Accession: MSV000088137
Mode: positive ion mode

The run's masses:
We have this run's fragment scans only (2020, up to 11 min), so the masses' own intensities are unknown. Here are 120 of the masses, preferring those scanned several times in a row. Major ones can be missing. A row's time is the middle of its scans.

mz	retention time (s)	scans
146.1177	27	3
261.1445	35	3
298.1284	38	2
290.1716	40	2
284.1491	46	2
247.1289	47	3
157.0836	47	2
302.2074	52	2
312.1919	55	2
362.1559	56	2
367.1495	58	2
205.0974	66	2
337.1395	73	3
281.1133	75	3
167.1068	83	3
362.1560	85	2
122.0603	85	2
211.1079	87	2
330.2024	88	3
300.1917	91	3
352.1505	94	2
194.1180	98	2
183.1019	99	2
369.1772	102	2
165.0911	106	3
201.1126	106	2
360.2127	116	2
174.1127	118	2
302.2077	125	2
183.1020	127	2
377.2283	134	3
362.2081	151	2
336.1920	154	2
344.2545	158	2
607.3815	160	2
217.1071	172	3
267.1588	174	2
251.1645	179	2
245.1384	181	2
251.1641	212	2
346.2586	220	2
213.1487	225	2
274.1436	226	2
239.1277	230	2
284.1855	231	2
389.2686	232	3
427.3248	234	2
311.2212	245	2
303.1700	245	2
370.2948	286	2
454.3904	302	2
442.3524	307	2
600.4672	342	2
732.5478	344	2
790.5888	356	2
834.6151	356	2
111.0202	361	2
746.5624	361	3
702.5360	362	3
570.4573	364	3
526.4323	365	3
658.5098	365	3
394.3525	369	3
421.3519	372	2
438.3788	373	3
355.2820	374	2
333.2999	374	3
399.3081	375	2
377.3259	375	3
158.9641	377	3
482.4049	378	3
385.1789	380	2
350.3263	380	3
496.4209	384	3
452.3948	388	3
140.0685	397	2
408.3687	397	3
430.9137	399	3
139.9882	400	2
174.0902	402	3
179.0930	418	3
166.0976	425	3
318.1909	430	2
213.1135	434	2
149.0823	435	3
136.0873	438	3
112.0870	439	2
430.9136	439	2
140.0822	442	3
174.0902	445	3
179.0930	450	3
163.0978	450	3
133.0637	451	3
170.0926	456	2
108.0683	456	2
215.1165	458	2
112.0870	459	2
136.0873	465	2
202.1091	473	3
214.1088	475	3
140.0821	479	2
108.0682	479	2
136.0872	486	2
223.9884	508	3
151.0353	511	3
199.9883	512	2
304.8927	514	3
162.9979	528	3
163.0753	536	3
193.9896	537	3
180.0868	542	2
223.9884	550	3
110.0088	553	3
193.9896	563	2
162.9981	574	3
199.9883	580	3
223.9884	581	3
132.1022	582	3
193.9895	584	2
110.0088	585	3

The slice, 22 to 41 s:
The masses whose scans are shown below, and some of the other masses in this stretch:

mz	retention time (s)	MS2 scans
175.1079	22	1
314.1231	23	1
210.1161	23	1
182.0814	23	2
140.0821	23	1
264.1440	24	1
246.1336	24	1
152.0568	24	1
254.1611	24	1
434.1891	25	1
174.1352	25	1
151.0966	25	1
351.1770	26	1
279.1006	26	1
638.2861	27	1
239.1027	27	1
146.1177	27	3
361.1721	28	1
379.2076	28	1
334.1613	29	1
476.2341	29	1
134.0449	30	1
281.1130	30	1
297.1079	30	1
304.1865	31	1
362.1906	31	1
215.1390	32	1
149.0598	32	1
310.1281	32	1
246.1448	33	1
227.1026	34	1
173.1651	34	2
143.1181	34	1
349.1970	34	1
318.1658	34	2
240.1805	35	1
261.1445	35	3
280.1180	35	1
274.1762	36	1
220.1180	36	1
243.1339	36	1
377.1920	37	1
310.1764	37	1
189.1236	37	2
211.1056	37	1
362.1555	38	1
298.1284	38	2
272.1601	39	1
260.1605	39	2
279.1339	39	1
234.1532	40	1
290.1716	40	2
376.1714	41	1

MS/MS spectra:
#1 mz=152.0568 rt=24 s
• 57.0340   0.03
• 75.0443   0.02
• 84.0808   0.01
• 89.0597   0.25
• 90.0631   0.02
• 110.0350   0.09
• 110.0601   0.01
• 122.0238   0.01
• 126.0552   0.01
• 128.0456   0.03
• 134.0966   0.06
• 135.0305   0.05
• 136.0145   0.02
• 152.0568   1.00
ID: Ion formula C5H6N5O+; adduct and structure open.

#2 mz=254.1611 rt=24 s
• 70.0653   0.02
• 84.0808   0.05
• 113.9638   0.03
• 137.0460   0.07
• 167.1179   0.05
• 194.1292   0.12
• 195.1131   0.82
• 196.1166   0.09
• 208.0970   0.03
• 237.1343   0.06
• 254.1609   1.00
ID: Ion formula C11H20N5O2+; adduct and structure open. (p = 1.00). Likely class: Carboxylic acids and derivatives.
Assigned peaks:
- m/z 254.1609 C11H20N5O2+ (precursor)
- m/z 237.1343 C11H17N4O2+ loss of NH3
- m/z 195.1131 C10H15N2O2+ loss of CH5N3
- m/z 194.1292 C10H16N3O+ loss of CH4N2O
- m/z 167.1179 C9H15N2O+ loss of C2H5N3O
- m/z 137.0460 C5H5N4O+
- m/z 84.0808 C5H10N+

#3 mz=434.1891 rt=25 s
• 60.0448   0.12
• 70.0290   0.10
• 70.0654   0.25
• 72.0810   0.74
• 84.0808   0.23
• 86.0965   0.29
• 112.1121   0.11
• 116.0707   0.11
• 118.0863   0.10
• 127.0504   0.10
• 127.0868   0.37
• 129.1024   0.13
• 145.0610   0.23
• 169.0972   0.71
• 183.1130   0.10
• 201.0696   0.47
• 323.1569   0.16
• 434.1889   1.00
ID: C17H32N5O4S2+; most likely C17H31N5O4S2 as [M+H]+. No structure assigned. A better scan would help confirm this. (p = 0.81).
Assigned peaks:
- m/z 434.1889 C17H32N5O4S2+ (precursor)
- m/z 323.1569 C12H27N4O2S2+
- m/z 183.1130 C9H15N2O2+
- m/z 169.0972 C8H13N2O2+
- m/z 145.0610 C5H9N2O3+
- m/z 129.1024 C6H13N2O+
- m/z 127.0868 C6H11N2O+
- m/z 127.0504 C5H7N2O2+
- m/z 118.0863 C5H12NO2+
- m/z 116.0707 C5H10NO2+
- m/z 112.1121 C7H14N+
- m/z 86.0965 C5H12N+
- m/z 84.0808 C5H10N+
- m/z 72.0810 C4H10N+
- m/z 70.0654 C4H8N+
- m/z 70.0290 C3H4NO+
- m/z 60.0448 C2H6NO+

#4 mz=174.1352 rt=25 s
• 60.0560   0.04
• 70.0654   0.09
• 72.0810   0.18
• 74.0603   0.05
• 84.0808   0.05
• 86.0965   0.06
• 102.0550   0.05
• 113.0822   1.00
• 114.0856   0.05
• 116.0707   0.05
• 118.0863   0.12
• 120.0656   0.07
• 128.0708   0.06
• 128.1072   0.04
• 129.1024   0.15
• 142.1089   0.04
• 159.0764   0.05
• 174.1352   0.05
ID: Tentative composition C6H16N5O+. This spectrum alone may not be enough to confirm it. (p = 0.82).
Assigned peaks:
- m/z 174.1352 C6H16N5O+ (precursor)
- m/z 113.0822 C4H9N4+ loss of C2H7NO
- m/z 74.0603 C3H8NO+
- m/z 72.0810 C4H10N+
- m/z 70.0654 C4H8N+

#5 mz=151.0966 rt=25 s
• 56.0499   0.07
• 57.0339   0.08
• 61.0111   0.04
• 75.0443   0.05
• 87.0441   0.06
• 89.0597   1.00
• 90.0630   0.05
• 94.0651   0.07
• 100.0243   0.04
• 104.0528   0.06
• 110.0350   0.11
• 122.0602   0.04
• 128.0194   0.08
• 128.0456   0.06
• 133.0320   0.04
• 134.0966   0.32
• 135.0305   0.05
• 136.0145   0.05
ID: C6H15O4+; most likely C6H14O4 as [M+H]+. No structure assigned. A better scan would help confirm this. (p = 0.92).
Ranked candidates for C6H14O4 [M+H]+:
- Triethylene glycol, OCCOCCOCCO, p=47%
- something else, p=53%
Assigned peaks:
- m/z 89.0597 C4H9O2+ loss of C2H6O2
- m/z 87.0441 C4H7O2+
- m/z 75.0443 C3H7O2+ loss of C3H8O2
- m/z 57.0339 C3H5O+

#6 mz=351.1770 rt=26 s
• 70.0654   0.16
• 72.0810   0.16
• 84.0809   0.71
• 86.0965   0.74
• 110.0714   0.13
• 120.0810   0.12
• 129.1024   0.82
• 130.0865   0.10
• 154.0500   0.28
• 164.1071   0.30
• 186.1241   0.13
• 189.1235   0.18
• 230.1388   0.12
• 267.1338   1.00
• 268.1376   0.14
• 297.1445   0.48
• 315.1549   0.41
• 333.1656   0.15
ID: C14H27N2O8+; most likely C14H26N2O8 as [M+H]+. No structure assigned. A better scan would help confirm this. (p = 0.79).
Assigned peaks:
- m/z 333.1656 C14H25N2O7+ loss of H2O
- m/z 315.1549 C14H23N2O6+ loss of 2 H2O
- m/z 297.1445 C14H21N2O5+ loss of 3 H2O
- m/z 267.1338 C13H19N2O4+
- m/z 230.1388 C11H20NO4+
- m/z 189.1235 C8H17N2O3+
- m/z 164.1071 C10H14NO+
- m/z 154.0500 C7H8NO3+
- m/z 130.0865 C6H12NO2+
- m/z 129.1024 C6H13N2O+
- m/z 120.0810 C8H10N+
- m/z 86.0965 C5H12N+
- m/z 84.0809 C5H10N+
- m/z 72.0810 C4H10N+
- m/z 70.0654 C4H8N+

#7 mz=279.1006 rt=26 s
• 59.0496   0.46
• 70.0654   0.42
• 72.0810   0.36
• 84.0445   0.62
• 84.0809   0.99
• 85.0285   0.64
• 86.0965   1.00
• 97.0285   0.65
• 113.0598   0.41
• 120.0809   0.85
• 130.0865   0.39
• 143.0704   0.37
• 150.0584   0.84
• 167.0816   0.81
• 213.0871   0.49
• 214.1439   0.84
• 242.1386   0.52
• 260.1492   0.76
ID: [M+H]+ of C10H18N2O5S; a weak lead is Glu-Met, CSCCC(NC(=O)C(N)CCC(=O)O)C(=O)O or something close to it. (p = 0.65). Likely class: Carboxylic acids and derivatives.
Assigned peaks:
- m/z 213.0871 C9H13N2O4+
- m/z 167.0816 C8H11N2O2+
- m/z 150.0584 C5H12NO2S+
- m/z 143.0704 C7H11O3+
- m/z 130.0865 C6H12NO2+
- m/z 120.0809 C8H10N+
- m/z 113.0598 C6H9O2+
- m/z 97.0285 C5H5O2+
- m/z 86.0965 C5H12N+
- m/z 85.0285 C4H5O2+
- m/z 84.0809 C5H10N+
- m/z 84.0445 C4H6NO+
- m/z 72.0810 C4H10N+
- m/z 70.0654 C4H8N+
- m/z 59.0496 C3H7O+

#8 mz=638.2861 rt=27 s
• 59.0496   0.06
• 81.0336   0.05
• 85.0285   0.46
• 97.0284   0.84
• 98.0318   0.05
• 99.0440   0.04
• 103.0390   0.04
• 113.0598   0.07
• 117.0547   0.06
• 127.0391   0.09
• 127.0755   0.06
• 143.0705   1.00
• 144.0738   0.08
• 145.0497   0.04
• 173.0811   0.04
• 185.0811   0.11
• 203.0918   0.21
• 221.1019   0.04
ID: C24H48NO18+; most likely C24H44O18 as [M+NH4]+. No structure assigned. (p = 0.89). Likely class: Organooxygen compounds.
Assigned peaks:
- m/z 221.1019 C9H17O6+
- m/z 203.0918 C9H15O5+
- m/z 185.0811 C9H13O4+
- m/z 173.0811 C8H13O4+
- m/z 145.0497 C6H9O4+
- m/z 143.0705 C7H11O3+
- m/z 127.0755 C7H11O2+
- m/z 127.0391 C6H7O3+
- m/z 117.0547 C5H9O3+
- m/z 113.0598 C6H9O2+
- m/z 103.0390 C4H7O3+
- m/z 97.0284 C5H5O2+
- m/z 85.0285 C4H5O2+
- m/z 81.0336 C5H5O+
- m/z 59.0496 C3H7O+

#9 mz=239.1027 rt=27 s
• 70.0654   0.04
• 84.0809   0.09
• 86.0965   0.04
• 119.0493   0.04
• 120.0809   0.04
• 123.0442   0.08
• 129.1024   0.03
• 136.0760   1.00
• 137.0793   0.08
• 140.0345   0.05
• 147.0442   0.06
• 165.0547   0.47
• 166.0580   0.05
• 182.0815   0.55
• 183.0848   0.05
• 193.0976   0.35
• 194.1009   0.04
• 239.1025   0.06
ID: [M+H]+, C11H14N2O4, NCC(=O)NC(Cc1ccc(O)cc1)C(=O)O, Gly-Tyr [level 2]. (Organic acids and derivatives / Carboxylic acids and derivatives).
Assigned peaks:
- m/z 239.1025 C11H15N2O4+ (precursor)
- m/z 193.0976 C10H13N2O2+ loss of CH2O2
- m/z 182.0815 C9H12NO3+ loss of C2H3NO
- m/z 165.0547 C9H9O3+ loss of C2H6N2O
- m/z 147.0442 C9H7O2+ loss of C2H8N2O2
- m/z 140.0345 C6H6NO3+ loss of C5H9NO
- m/z 136.0760 C8H10NO+ tyrosine immonium
- m/z 123.0442 C7H7O2+
- m/z 120.0809 C8H10N+ phenylalanine immonium
- m/z 119.0493 C8H7O+
- m/z 86.0965 C5H12N+
- m/z 84.0809 C5H10N+
- m/z 70.0654 C4H8N+

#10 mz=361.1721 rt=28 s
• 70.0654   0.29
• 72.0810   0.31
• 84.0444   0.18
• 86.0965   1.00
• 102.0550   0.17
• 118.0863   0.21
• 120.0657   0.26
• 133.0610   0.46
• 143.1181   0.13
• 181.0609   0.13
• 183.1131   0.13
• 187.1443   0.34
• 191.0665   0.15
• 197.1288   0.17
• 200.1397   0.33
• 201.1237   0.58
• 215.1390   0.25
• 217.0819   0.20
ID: Tentative composition C14H25N4O7+. (p = 0.57).
Ranked candidates for C14H24N4O7 [M+H]+:
- Glu-Val-Asn, CC(C)C(NC(=O)C(N)CCC(=O)O)C(=O)NC(CC(N)=O)C(=O)O, p=14%
- Asp-Leu-Asn, CC(C)CC(NC(=O)C(N)CC(=O)O)C(=O)NC(CC(N)=O)C(=O)O, p=5%
- Asp-Ile-Asn, CCC(C)C(NC(=O)C(N)CC(=O)O)C(=O)NC(CC(N)=O)C(=O)O, p=5%
- Ile-Asp-Asn, CCC(C)C(N)C(=O)NC(CC(=O)O)C(=O)NC(CC(N)=O)C(=O)O, p=4%
- something else, p=72%
Assigned peaks:
- m/z 217.0819 C8H13N2O5+
- m/z 215.1390 C10H19N2O3+
- m/z 201.1237 C9H17N2O3+
- m/z 200.1397 C9H18N3O2+
- m/z 197.1288 C10H17N2O2+
- m/z 191.0665 C6H11N2O5+
- m/z 187.1443 C9H19N2O2+
- m/z 183.1131 C9H15N2O2+
- m/z 181.0609 C8H9N2O3+
- m/z 143.1181 C7H15N2O+
- m/z 133.0610 C4H9N2O3+
- m/z 120.0657 C4H10NO3+
- m/z 118.0863 C5H12NO2+
- m/z 102.0550 C4H8NO2+
- m/z 86.0965 C5H12N+
- m/z 84.0444 C4H6NO+
- m/z 72.0810 C4H10N+
- m/z 70.0654 C4H8N+

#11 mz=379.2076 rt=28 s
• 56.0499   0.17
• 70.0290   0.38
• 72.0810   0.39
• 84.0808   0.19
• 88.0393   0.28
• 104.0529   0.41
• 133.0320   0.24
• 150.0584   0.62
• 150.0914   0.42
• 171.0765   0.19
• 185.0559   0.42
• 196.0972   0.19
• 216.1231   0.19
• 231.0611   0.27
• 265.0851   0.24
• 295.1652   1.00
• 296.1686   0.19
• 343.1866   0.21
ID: C16H31N2O8+; most likely C16H30N2O8 as [M+H]+. No structure assigned. A better scan would help confirm this. (p = 0.79).
Assigned peaks:
- m/z 343.1866 C16H27N2O6+ loss of 2 H2O
- m/z 295.1652 C15H23N2O4+
- m/z 216.1231 C10H18NO4+
- m/z 196.0972 C10H14NO3+
- m/z 185.0559 C7H9N2O4+
- m/z 171.0765 C7H11N2O3+
- m/z 150.0914 C9H12NO+
- m/z 88.0393 C3H6NO2+
- m/z 84.0808 C5H10N+
- m/z 72.0810 C4H10N+
- m/z 70.0290 C3H4NO+
- m/z 56.0499 C3H6N+

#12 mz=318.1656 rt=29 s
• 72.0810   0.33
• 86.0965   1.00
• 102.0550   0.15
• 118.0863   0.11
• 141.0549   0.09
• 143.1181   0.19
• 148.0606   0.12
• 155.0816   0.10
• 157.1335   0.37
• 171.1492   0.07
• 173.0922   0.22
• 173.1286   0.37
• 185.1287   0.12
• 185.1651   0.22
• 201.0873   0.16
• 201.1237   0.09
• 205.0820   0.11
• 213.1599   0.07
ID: C13H24N3O6+; most likely C13H23N3O6 as [M+H]+. No structure assigned. (p = 0.98).
Assigned peaks:
- m/z 213.1599 C11H21N2O2+
- m/z 205.0820 C7H13N2O5+
- m/z 201.1237 C9H17N2O3+
- m/z 201.0873 C8H13N2O4+
- m/z 185.1651 C10H21N2O+
- m/z 185.1287 C9H17N2O2+
- m/z 173.1286 C8H17N2O2+
- m/z 173.0922 C7H13N2O3+
- m/z 171.1492 C9H19N2O+
- m/z 157.1335 C8H17N2O+
- m/z 155.0816 C7H11N2O2+
- m/z 148.0606 C5H10NO4+
- m/z 143.1181 C7H15N2O+
- m/z 141.0549 C7H9O3+
- m/z 118.0863 C5H12NO2+
- m/z 102.0550 C4H8NO2+
- m/z 86.0965 C5H12N+
- m/z 72.0810 C4H10N+

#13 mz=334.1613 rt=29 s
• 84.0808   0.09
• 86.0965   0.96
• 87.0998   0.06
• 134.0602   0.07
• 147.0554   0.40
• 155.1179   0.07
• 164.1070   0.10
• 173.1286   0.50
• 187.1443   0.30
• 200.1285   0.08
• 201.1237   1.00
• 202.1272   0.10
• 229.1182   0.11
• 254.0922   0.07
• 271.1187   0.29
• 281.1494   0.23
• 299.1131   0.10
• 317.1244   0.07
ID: C13H24N3O7+; most likely C13H23N3O7 as [M+H]+. No structure assigned. A better scan would help confirm this. (p = 0.87).
Assigned peaks:
- m/z 229.1182 C10H17N2O4+
- m/z 201.1237 C9H17N2O3+
- m/z 200.1285 C10H18NO3+
- m/z 187.1443 C9H19N2O2+
- m/z 173.1286 C8H17N2O2+
- m/z 164.1070 C10H14NO+
- m/z 155.1179 C8H15N2O+
- m/z 147.0554 C8H7N2O+
- m/z 134.0602 C8H8NO+
- m/z 86.0965 C5H12N+
- m/z 84.0808 C5H10N+

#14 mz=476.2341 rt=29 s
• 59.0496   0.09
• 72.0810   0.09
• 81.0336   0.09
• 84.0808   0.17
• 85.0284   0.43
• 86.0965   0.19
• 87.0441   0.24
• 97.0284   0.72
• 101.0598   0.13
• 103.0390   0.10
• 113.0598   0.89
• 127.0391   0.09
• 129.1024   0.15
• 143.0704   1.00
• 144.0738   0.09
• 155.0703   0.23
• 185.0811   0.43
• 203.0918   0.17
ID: C18H38NO13+; most likely C18H34O13 as [M+NH4]+. No structure assigned. (p = 0.86).
Assigned peaks:
- m/z 203.0918 C9H15O5+
- m/z 185.0811 C9H13O4+
- m/z 155.0703 C8H11O3+
- m/z 143.0704 C7H11O3+
- m/z 127.0391 C6H7O3+
- m/z 113.0598 C6H9O2+
- m/z 103.0390 C4H7O3+
- m/z 101.0598 C5H9O2+
- m/z 97.0284 C5H5O2+
- m/z 87.0441 C4H7O2+
- m/z 85.0284 C4H5O2+
- m/z 81.0336 C5H5O+
- m/z 59.0496 C3H7O+

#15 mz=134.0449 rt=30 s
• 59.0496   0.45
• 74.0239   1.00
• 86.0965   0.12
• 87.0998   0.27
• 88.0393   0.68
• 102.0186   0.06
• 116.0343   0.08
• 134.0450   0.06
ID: [M+H]+ of C4H7NO4; a weak lead is Aspartic acid, NC(CC(=O)O)C(=O)O or something close to it. (p = 0.69). Likely class: Carboxylic acids and derivatives.
Ranked candidates for C4H7NO4 [M+H]+:
- Aspartic acid, NC(CC(=O)O)C(=O)O, p=46%
- something else, p=54%
Assigned peaks:
- m/z 134.0450 C4H8NO4+ (precursor)
- m/z 116.0343 C4H6NO3+ loss of H2O
- m/z 102.0186 C3H4NO3+ loss of CH4O
- m/z 88.0393 C3H6NO2+ loss of CH2O2
- m/z 74.0239 C2H4NO2+ loss of C2H4O2
- m/z 59.0496 C3H7O+ loss of CHNO3

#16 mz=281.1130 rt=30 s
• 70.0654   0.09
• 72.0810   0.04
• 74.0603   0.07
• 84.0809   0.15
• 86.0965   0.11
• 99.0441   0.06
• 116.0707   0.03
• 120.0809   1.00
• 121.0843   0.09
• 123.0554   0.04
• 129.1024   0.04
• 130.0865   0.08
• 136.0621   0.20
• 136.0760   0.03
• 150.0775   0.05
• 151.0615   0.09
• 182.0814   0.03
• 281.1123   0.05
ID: [M+H]+ of C13H16N2O5; a weak lead is H-phe-asp-oh, NC(Cc1ccccc1)C(=O)NC(CC(=O)O)C(=O)O or something close to it. (p = 0.69). Likely class: Carboxylic acids and derivatives.
Assigned peaks:
- m/z 281.1123 C13H17N2O5+ (precursor)
- m/z 130.0865 C6H12NO2+
- m/z 129.1024 C6H13N2O+
- m/z 123.0554 C6H7N2O+
- m/z 120.0809 C8H10N+
- m/z 99.0441 C5H7O2+
- m/z 86.0965 C5H12N+
- m/z 84.0809 C5H10N+
- m/z 74.0603 C3H8NO+
- m/z 70.0654 C4H8N+

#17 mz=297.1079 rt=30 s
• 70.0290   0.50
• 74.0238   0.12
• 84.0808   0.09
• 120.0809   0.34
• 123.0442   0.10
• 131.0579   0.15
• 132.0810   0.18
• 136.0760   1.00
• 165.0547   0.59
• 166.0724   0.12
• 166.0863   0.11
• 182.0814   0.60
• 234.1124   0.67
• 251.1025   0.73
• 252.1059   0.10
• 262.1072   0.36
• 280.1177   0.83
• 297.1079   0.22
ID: [M+H]+ of C13H16N2O6; a weak lead is Aspartyltyrosine, NC(CC(=O)O)C(=O)NC(Cc1ccc(O)cc1)C(=O)O or something close to it. (p = 0.50).
Ranked candidates for C13H16N2O6 [M+H]+:
- Aspartyltyrosine, NC(CC(=O)O)C(=O)NC(Cc1ccc(O)cc1)C(=O)O, p=21%
- NC(CC(=O)NC(Cc1ccc(O)cc1)C(=O)O)C(=O)O, p=20%
- something else, p=59%
Assigned peaks:
- m/z 297.1079 C13H17N2O6+ (precursor)
- m/z 251.1025 C12H15N2O4+ loss of CH2O2
- m/z 182.0814 C9H12NO3+
- m/z 166.0863 C9H12NO2+
- m/z 165.0547 C9H9O3+
- m/z 136.0760 C8H10NO+
- m/z 132.0810 C9H10N+
- m/z 123.0442 C7H7O2+
- m/z 120.0809 C8H10N+
- m/z 84.0808 C5H10N+
- m/z 74.0238 C2H4NO2+
- m/z 70.0290 C3H4NO+

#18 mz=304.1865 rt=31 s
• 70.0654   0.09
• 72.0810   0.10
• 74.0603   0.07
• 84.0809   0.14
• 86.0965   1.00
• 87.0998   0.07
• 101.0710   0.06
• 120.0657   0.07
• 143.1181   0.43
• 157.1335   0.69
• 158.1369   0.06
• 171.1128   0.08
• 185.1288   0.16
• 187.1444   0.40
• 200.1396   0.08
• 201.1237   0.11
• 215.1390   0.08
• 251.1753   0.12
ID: C13H26N3O5+; most likely C13H25N3O5 as [M+H]+. No structure assigned. (p = 0.99). Likely class: Polypeptides.
Ranked candidates for C13H25N3O5 [M+H]+:
- Ile-Ala-Thr, CCC(C)C(N)C(=O)NC(C)C(=O)NC(C(=O)O)C(C)O, p=24%
- Leu-Ala-Thr, CC(C)CC(N)C(=O)NC(C)C(=O)NC(C(=O)O)C(C)O, p=6%
- something else, p=70%
Assigned peaks:
- m/z 215.1390 C10H19N2O3+ loss of C3H7NO2
- m/z 201.1237 C9H17N2O3+
- m/z 200.1396 C9H18N3O2+
- m/z 187.1444 C9H19N2O2+
- m/z 185.1288 C9H17N2O2+
- m/z 171.1128 C8H15N2O2+
- m/z 157.1335 C8H17N2O+
- m/z 143.1181 C7H15N2O+
- m/z 120.0657 C4H10NO3+
- m/z 101.0710 C4H9N2O+
- m/z 86.0965 C5H12N+
- m/z 84.0809 C5H10N+
- m/z 74.0603 C3H8NO+
- m/z 72.0810 C4H10N+
- m/z 70.0654 C4H8N+

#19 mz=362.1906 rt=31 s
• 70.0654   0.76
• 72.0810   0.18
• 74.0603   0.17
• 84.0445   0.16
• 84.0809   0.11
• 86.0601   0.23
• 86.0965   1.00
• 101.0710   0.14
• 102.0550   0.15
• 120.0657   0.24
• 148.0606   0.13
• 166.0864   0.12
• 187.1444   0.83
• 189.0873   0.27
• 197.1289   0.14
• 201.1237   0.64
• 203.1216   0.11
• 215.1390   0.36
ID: C15H28N3O7+; most likely C15H27N3O7 as [M+H]+. No structure assigned. (p = 0.96).
Assigned peaks:
- m/z 215.1390 C10H19N2O3+
- m/z 201.1237 C9H17N2O3+
- m/z 197.1289 C10H17N2O2+
- m/z 189.0873 C7H13N2O4+
- m/z 187.1444 C9H19N2O2+
- m/z 166.0864 C9H12NO2+
- m/z 148.0606 C5H10NO4+
- m/z 120.0657 C4H10NO3+
- m/z 102.0550 C4H8NO2+
- m/z 101.0710 C4H9N2O+
- m/z 86.0965 C5H12N+
- m/z 86.0601 C4H8NO+
- m/z 84.0809 C5H10N+
- m/z 84.0445 C4H6NO+
- m/z 74.0603 C3H8NO+
- m/z 72.0810 C4H10N+
- m/z 70.0654 C4H8N+

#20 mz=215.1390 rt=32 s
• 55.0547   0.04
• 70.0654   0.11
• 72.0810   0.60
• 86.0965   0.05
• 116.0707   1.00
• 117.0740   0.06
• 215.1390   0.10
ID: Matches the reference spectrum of Valylproline. Formula C10H18N2O3, ion [M+H]+, structure CC(C)C(N)C(=O)N1CCCC1C(=O)O. Class: Organic acids and derivatives / Carboxylic acids and derivatives.
Assigned peaks:
- m/z 215.1390 C10H19N2O3+ (precursor)
- m/z 116.0707 C5H10NO2+ loss of C5H9NO
- m/z 86.0965 C5H12N+
- m/z 72.0810 C4H10N+ valine immonium
- m/z 70.0654 C4H8N+ pyrrolinium (proline/pyrrolidine immonium)
- m/z 55.0547 C4H7+

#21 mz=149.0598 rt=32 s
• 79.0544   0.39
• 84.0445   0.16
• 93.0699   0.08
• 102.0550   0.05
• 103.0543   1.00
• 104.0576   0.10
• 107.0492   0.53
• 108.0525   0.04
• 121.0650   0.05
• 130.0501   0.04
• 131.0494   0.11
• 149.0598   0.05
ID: C9H9O2+; most likely C9H8O2 as [M+H]+. No structure assigned. (p = 0.99).
Assigned peaks:
- m/z 149.0598 C9H9O2+ (precursor)
- m/z 131.0494 C9H7O+ loss of H2O
- m/z 121.0650 C8H9O+ loss of CO
- m/z 107.0492 C7H7O+ loss of C2H2O
- m/z 103.0543 C8H7+ loss of CH2O2
- m/z 93.0699 C7H9+ loss of C2O2
- m/z 79.0544 C6H7+ loss of C3H2O2

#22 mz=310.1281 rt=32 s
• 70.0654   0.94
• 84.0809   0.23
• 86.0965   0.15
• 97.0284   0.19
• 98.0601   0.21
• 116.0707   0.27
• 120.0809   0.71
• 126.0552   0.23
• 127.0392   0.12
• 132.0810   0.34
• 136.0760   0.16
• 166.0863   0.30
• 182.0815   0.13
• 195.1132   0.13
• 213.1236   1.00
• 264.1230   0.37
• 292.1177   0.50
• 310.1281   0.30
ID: Tentative composition C15H20NO6+. This ion alone may not settle the call. (p = 0.83).
Assigned peaks:
- m/z 310.1281 C15H20NO6+ (precursor)
- m/z 292.1177 C15H18NO5+ loss of H2O
- m/z 264.1230 C14H18NO4+ loss of CH2O2
- m/z 182.0815 C9H12NO3+
- m/z 166.0863 C9H12NO2+
- m/z 136.0760 C8H10NO+
- m/z 132.0810 C9H10N+
- m/z 127.0392 C6H7O3+
- m/z 126.0552 C6H8NO2+
- m/z 120.0809 C8H10N+
- m/z 116.0707 C5H10NO2+
- m/z 98.0601 C5H8NO+
- m/z 97.0284 C5H5O2+
- m/z 86.0965 C5H12N+
- m/z 84.0809 C5H10N+
- m/z 70.0654 C4H8N+

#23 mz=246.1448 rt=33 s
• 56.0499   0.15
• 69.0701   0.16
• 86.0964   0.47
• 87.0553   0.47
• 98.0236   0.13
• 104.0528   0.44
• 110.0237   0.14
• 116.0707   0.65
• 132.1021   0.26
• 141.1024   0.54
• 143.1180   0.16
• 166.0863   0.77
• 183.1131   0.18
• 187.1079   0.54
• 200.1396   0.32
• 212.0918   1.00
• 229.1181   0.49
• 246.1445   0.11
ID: C10H20N3O4+; most likely C10H19N3O4 as [M+H]+. No structure assigned. (p = 0.96). Likely class: Carboxylic acids and derivatives.
Ranked candidates for C10H19N3O4 [M+H]+:
- Asparaginyl-Isoleucine, CCC(C)C(NC(=O)C(N)CC(N)=O)C(=O)O, p=18%
- Asn-Leu, CC(C)CC(NC(=O)C(N)CC(N)=O)C(=O)O, p=4%
- something else, p=78%
Assigned peaks:
- m/z 246.1445 C10H20N3O4+ (precursor)
- m/z 229.1181 C10H17N2O4+ loss of NH3
- m/z 200.1396 C9H18N3O2+ loss of CH2O2
- m/z 187.1079 C8H15N2O3+ loss of C2H5NO
- m/z 183.1131 C9H15N2O2+ loss of CH5NO2
- m/z 166.0863 C9H12NO2+
- m/z 143.1180 C7H15N2O+
- m/z 141.1024 C7H13N2O+
- m/z 132.1021 C6H14NO2+
- m/z 116.0707 C5H10NO2+
- m/z 110.0237 C5H4NO2+
- m/z 98.0236 C4H4NO2+
- m/z 87.0553 C3H7N2O+
- m/z 86.0964 C5H12N+
- m/z 69.0701 C5H9+
- m/z 56.0499 C3H6N+

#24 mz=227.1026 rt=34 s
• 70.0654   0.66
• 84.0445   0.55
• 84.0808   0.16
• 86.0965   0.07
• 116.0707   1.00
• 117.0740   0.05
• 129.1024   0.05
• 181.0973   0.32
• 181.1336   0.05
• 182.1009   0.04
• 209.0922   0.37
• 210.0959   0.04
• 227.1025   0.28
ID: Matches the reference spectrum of PyroGlu-Pro. Formula C10H14N2O4, ion [M+H]+, structure O=C1CCC(C(=O)N2CCCC2C(=O)O)N1. Belongs to Organic acids and derivatives > Carboxylic acids and derivatives.
Assigned peaks:
- m/z 227.1025 C10H15N2O4+ (precursor)
- m/z 209.0922 C10H13N2O3+ loss of H2O
- m/z 181.0973 C9H13N2O2+ loss of CH2O2
- m/z 116.0707 C5H10NO2+
- m/z 86.0965 C5H12N+
- m/z 84.0808 C5H10N+
- m/z 84.0445 C4H6NO+
- m/z 70.0654 C4H8N+ pyrrolinium (proline/pyrrolidine immonium)

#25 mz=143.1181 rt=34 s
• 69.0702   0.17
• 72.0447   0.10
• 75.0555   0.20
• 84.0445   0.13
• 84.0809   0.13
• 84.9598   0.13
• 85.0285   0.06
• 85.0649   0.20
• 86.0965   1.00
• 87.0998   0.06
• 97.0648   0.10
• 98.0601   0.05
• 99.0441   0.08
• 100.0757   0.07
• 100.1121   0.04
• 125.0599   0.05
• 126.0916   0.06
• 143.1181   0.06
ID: C7H15N2O+; most likely C7H14N2O as [M+H]+. No structure assigned. (p = 0.83). Likely class: Carboxylic acids and derivatives.
Assigned peaks:
- m/z 143.1181 C7H15N2O+ (precursor)
- m/z 126.0916 C7H12NO+ loss of NH3
- m/z 100.1121 C6H14N+ loss of HNCO
- m/z 100.0757 C5H10NO+ loss of C2H5N
- m/z 98.0601 C5H8NO+ loss of C2H7N
- m/z 97.0648 C6H9O+ loss of CH6N2
- m/z 86.0965 C5H12N+ loss of C2H3NO
- m/z 85.0649 C5H9O+ loss of C2H6N2
- m/z 84.0809 C5H10N+ loss of C2H5NO
- m/z 84.0445 C4H6NO+ loss of C3H9N
- m/z 75.0555 C2H7N2O+ loss of C5H8
- m/z 72.0447 C3H6NO+ loss of C4H9N
- m/z 69.0702 C5H9+ loss of C2H6N2O

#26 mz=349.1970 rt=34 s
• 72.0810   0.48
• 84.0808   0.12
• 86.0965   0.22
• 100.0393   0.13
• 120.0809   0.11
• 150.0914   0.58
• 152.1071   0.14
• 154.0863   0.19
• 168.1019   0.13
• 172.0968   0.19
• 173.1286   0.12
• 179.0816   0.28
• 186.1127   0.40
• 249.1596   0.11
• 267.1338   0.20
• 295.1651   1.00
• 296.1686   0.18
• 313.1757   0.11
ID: C15H29N2O7+; most likely C15H28N2O7 as [M+H]+. No structure assigned. (p = 0.90). Likely class: Carboxylic acids and derivatives.
Assigned peaks:
- m/z 313.1757 C15H25N2O5+ loss of 2 H2O
- m/z 295.1651 C15H23N2O4+ loss of 3 H2O
- m/z 267.1338 C13H19N2O4+
- m/z 249.1596 C14H21N2O2+
- m/z 186.1127 C9H16NO3+
- m/z 179.0816 C9H11N2O2+
- m/z 173.1286 C8H17N2O2+
- m/z 172.0968 C8H14NO3+
- m/z 168.1019 C9H14NO2+
- m/z 154.0863 C8H12NO2+
- m/z 152.1071 C9H14NO+
- m/z 150.0914 C9H12NO+
- m/z 120.0809 C8H10N+
- m/z 100.0393 C4H6NO2+
- m/z 86.0965 C5H12N+
- m/z 84.0808 C5H10N+
- m/z 72.0810 C4H10N+

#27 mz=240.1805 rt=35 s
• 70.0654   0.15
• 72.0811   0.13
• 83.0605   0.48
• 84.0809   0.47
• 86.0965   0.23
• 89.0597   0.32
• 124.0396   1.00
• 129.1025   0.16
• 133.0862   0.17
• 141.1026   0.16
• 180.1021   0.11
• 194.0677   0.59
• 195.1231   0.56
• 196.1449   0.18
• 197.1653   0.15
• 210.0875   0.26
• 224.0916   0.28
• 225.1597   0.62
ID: Ion formula C10H26NO5+; adduct and structure open. A better scan would help confirm this.

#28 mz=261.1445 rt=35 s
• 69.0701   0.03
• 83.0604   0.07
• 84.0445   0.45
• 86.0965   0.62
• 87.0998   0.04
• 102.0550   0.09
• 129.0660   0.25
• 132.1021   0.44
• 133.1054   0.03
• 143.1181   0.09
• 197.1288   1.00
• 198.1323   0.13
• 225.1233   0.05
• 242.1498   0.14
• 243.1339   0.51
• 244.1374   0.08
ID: C11H21N2O5+; most likely C11H20N2O5 as [M+H]+. No structure assigned. (p = 0.99). Likely class: Carboxylic acids and derivatives.
Ranked candidates for C11H20N2O5 [M+H]+:
- glutamylisoleucine, CCC(C)C(NC(=O)C(N)CCC(=O)O)C(=O)O, p=43%
- Glu-Leu, CC(C)CC(NC(=O)C(N)CCC(=O)O)C(=O)O, p=3%
- gamma-Glu-Ile, CCC(C)C(NC(=O)CCC(N)C(=O)O)C(=O)O, p=3%
- something else, p=51%
Assigned peaks:
- m/z 243.1339 C11H19N2O4+ loss of H2O
- m/z 225.1233 C11H17N2O3+ loss of 2 H2O
- m/z 197.1288 C10H17N2O2+ loss of CH2O2 + H2O
- m/z 143.1181 C7H15N2O+
- m/z 132.1021 C6H14NO2+
- m/z 129.0660 C5H9N2O2+
- m/z 102.0550 C4H8NO2+
- m/z 86.0965 C5H12N+
- m/z 84.0445 C4H6NO+
- m/z 83.0604 C4H7N2+

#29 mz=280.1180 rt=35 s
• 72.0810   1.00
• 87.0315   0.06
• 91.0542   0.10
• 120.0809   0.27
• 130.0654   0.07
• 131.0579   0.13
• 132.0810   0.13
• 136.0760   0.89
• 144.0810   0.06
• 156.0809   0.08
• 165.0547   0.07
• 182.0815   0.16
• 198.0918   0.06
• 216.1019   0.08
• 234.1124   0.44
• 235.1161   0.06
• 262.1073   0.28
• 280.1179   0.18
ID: Ion formula C14H18NO5+; adduct and structure open. (p = 0.99). Likely class: Carboxylic acids and derivatives.
Assigned peaks:
- m/z 280.1179 C14H18NO5+ (precursor)
- m/z 262.1073 C14H16NO4+ loss of H2O
- m/z 234.1124 C13H16NO3+ loss of CH2O2
- m/z 216.1019 C13H14NO2+ loss of CH2O2 + H2O
- m/z 198.0918 C13H12NO+
- m/z 182.0815 C9H12NO3+ loss of C5H6O2
- m/z 165.0547 C9H9O3+
- m/z 156.0809 C11H10N+
- m/z 144.0810 C10H10N+
- m/z 136.0760 C8H10NO+
- m/z 132.0810 C9H10N+
- m/z 130.0654 C9H8N+
- m/z 120.0809 C8H10N+
- m/z 91.0542 C7H7+
- m/z 72.0810 C4H10N+

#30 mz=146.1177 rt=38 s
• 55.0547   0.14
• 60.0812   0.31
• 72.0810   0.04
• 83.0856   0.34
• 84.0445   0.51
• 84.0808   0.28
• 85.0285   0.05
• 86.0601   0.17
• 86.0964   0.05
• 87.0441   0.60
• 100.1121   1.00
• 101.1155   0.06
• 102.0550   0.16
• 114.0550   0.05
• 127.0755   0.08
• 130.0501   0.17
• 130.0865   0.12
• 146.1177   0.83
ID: Ion formula C7H16NO2+; adduct and structure open. (p = 1.00). Likely class: Carboxylic acids and derivatives.
Assigned peaks:
- m/z 146.1177 C7H16NO2+ (precursor)
- m/z 130.0865 C6H12NO2+ loss of CH4
- m/z 102.0550 C4H8NO2+ loss of C3H8
- m/z 100.1121 C6H14N+ loss of CH2O2
- m/z 87.0441 C4H7O2+ loss of C3H9N
- m/z 86.0964 C5H12N+ loss of C2H4O2
- m/z 86.0601 C4H8NO+ loss of C3H8O
- m/z 84.0808 C5H10N+ loss of C2H6O2
- m/z 84.0445 C4H6NO+
- m/z 83.0856 C6H11+ loss of CH5NO2
- m/z 72.0810 C4H10N+ loss of C3H6O2
- m/z 60.0812 C3H10N+ loss of C4H6O2
- m/z 55.0547 C4H7+ loss of C3H9NO2

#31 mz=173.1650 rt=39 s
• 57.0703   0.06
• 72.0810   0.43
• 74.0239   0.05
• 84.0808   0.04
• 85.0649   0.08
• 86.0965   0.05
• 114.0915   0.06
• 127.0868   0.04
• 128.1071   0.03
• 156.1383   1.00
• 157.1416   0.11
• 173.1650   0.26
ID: C9H21N2O+; most likely C9H20N2O as [M+H]+. No structure assigned. (p = 0.98). Likely class: Carboximidic acids and derivatives.
Assigned peaks:
- m/z 173.1650 C9H21N2O+ (precursor)
- m/z 156.1383 C9H18NO+ loss of NH3
- m/z 114.0915 C6H12NO+ loss of C3H9N
- m/z 86.0965 C5H12N+ loss of C4H9NO
- m/z 85.0649 C5H9O+ loss of C4H12N2
- m/z 72.0810 C4H10N+
- m/z 57.0703 C4H9+

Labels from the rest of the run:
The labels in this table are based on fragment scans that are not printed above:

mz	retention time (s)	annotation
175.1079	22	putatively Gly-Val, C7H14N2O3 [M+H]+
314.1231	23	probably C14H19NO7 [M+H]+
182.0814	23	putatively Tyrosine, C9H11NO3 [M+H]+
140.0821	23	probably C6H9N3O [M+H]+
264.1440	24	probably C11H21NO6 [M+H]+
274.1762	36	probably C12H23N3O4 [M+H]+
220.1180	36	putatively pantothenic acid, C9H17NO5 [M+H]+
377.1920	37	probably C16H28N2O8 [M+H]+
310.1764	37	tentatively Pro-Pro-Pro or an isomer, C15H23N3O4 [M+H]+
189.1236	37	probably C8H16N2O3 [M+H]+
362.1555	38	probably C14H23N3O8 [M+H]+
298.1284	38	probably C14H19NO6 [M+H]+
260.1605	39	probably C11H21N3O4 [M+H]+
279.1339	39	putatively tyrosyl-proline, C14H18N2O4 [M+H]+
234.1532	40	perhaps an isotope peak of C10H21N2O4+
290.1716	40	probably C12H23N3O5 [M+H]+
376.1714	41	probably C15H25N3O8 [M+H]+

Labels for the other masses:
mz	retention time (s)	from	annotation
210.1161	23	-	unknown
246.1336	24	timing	probably [M+H-H2O]+ of the molecule that gives 264.1440 (C11H21NO6)
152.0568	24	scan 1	probably C5H6N5O+
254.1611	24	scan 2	C11H20N5O2+
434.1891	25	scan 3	probably C17H31N5O4S2 [M+H]+
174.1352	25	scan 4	tentatively C6H16N5O+
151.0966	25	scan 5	probably C6H14O4 [M+H]+
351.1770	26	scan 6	probably C14H26N2O8 [M+H]+
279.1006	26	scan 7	tentatively Glu-Met or an isomer, C10H18N2O5S [M+H]+
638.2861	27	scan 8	probably C24H44O18 [M+NH4]+
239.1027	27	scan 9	putatively Gly-Tyr, C11H14N2O4 [M+H]+
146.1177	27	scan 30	C7H16NO2+
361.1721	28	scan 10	tentatively C14H25N4O7+
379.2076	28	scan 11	probably C16H30N2O8 [M+H]+
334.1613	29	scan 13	probably C13H23N3O7 [M+H]+
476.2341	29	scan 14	probably C18H34O13 [M+NH4]+
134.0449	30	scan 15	tentatively Aspartic acid or an isomer, C4H7NO4 [M+H]+
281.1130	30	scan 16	tentatively H-phe-asp-oh or an isomer, C13H16N2O5 [M+H]+
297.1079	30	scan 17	tentatively Aspartyltyrosine or an isomer, C13H16N2O6 [M+H]+
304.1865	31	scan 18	probably C13H25N3O5 [M+H]+
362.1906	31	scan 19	probably C15H27N3O7 [M+H]+
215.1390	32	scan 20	putatively Valylproline, C10H18N2O3 [M+H]+
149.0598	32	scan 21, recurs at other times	probably C9H8O2 [M+H]+ (perhaps background, or a peak's tail)
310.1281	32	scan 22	tentatively C15H20NO6+
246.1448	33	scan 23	probably C10H19N3O4 [M+H]+
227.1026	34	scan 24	putatively PyroGlu-Pro, C10H14N2O4 [M+H]+
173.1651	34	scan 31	probably C9H20N2O [M+H]+
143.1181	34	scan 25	probably C7H14N2O [M+H]+
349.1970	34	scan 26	probably C15H28N2O7 [M+H]+
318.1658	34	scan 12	probably C13H23N3O6 [M+H]+
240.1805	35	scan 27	probably C10H26NO5+
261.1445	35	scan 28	probably C11H20N2O5 [M+H]+
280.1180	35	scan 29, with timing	probably [M+H-H2O]+ of the molecule that gives 298.1284 (C14H19NO6)
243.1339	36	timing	probably [M+H-NH3]+ of the molecule that gives 260.1605 (C11H21N3O4)
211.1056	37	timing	probably [M+Na]+ of the molecule that gives 189.1236 (C8H16N2O3)
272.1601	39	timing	probably [M+H-H2O]+ of the molecule that gives 290.1716 (C12H23N3O5)

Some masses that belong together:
- At 24 s, 2 masses probably come from one molecule, C11H21NO6: 264.1440 [M+H]+ and 246.1336 [M+H-H2O]+.
- At 37 s, 2 masses probably come from one molecule, C8H16N2O3: 189.1236 [M+H]+ and 211.1056 [M+Na]+.
- At 38 s, 2 masses probably come from one molecule, C14H19NO6: 298.1284 [M+H]+ and 280.1180 [M+H-H2O]+.
- At 39 s, 2 masses probably come from one molecule, C11H21N3O4: 260.1605 [M+H]+ and 243.1339 [M+H-NH3]+.
- At 40 s, 2 masses probably come from one molecule, C12H23N3O5: 290.1716 [M+H]+ and 272.1601 [M+H-H2O]+.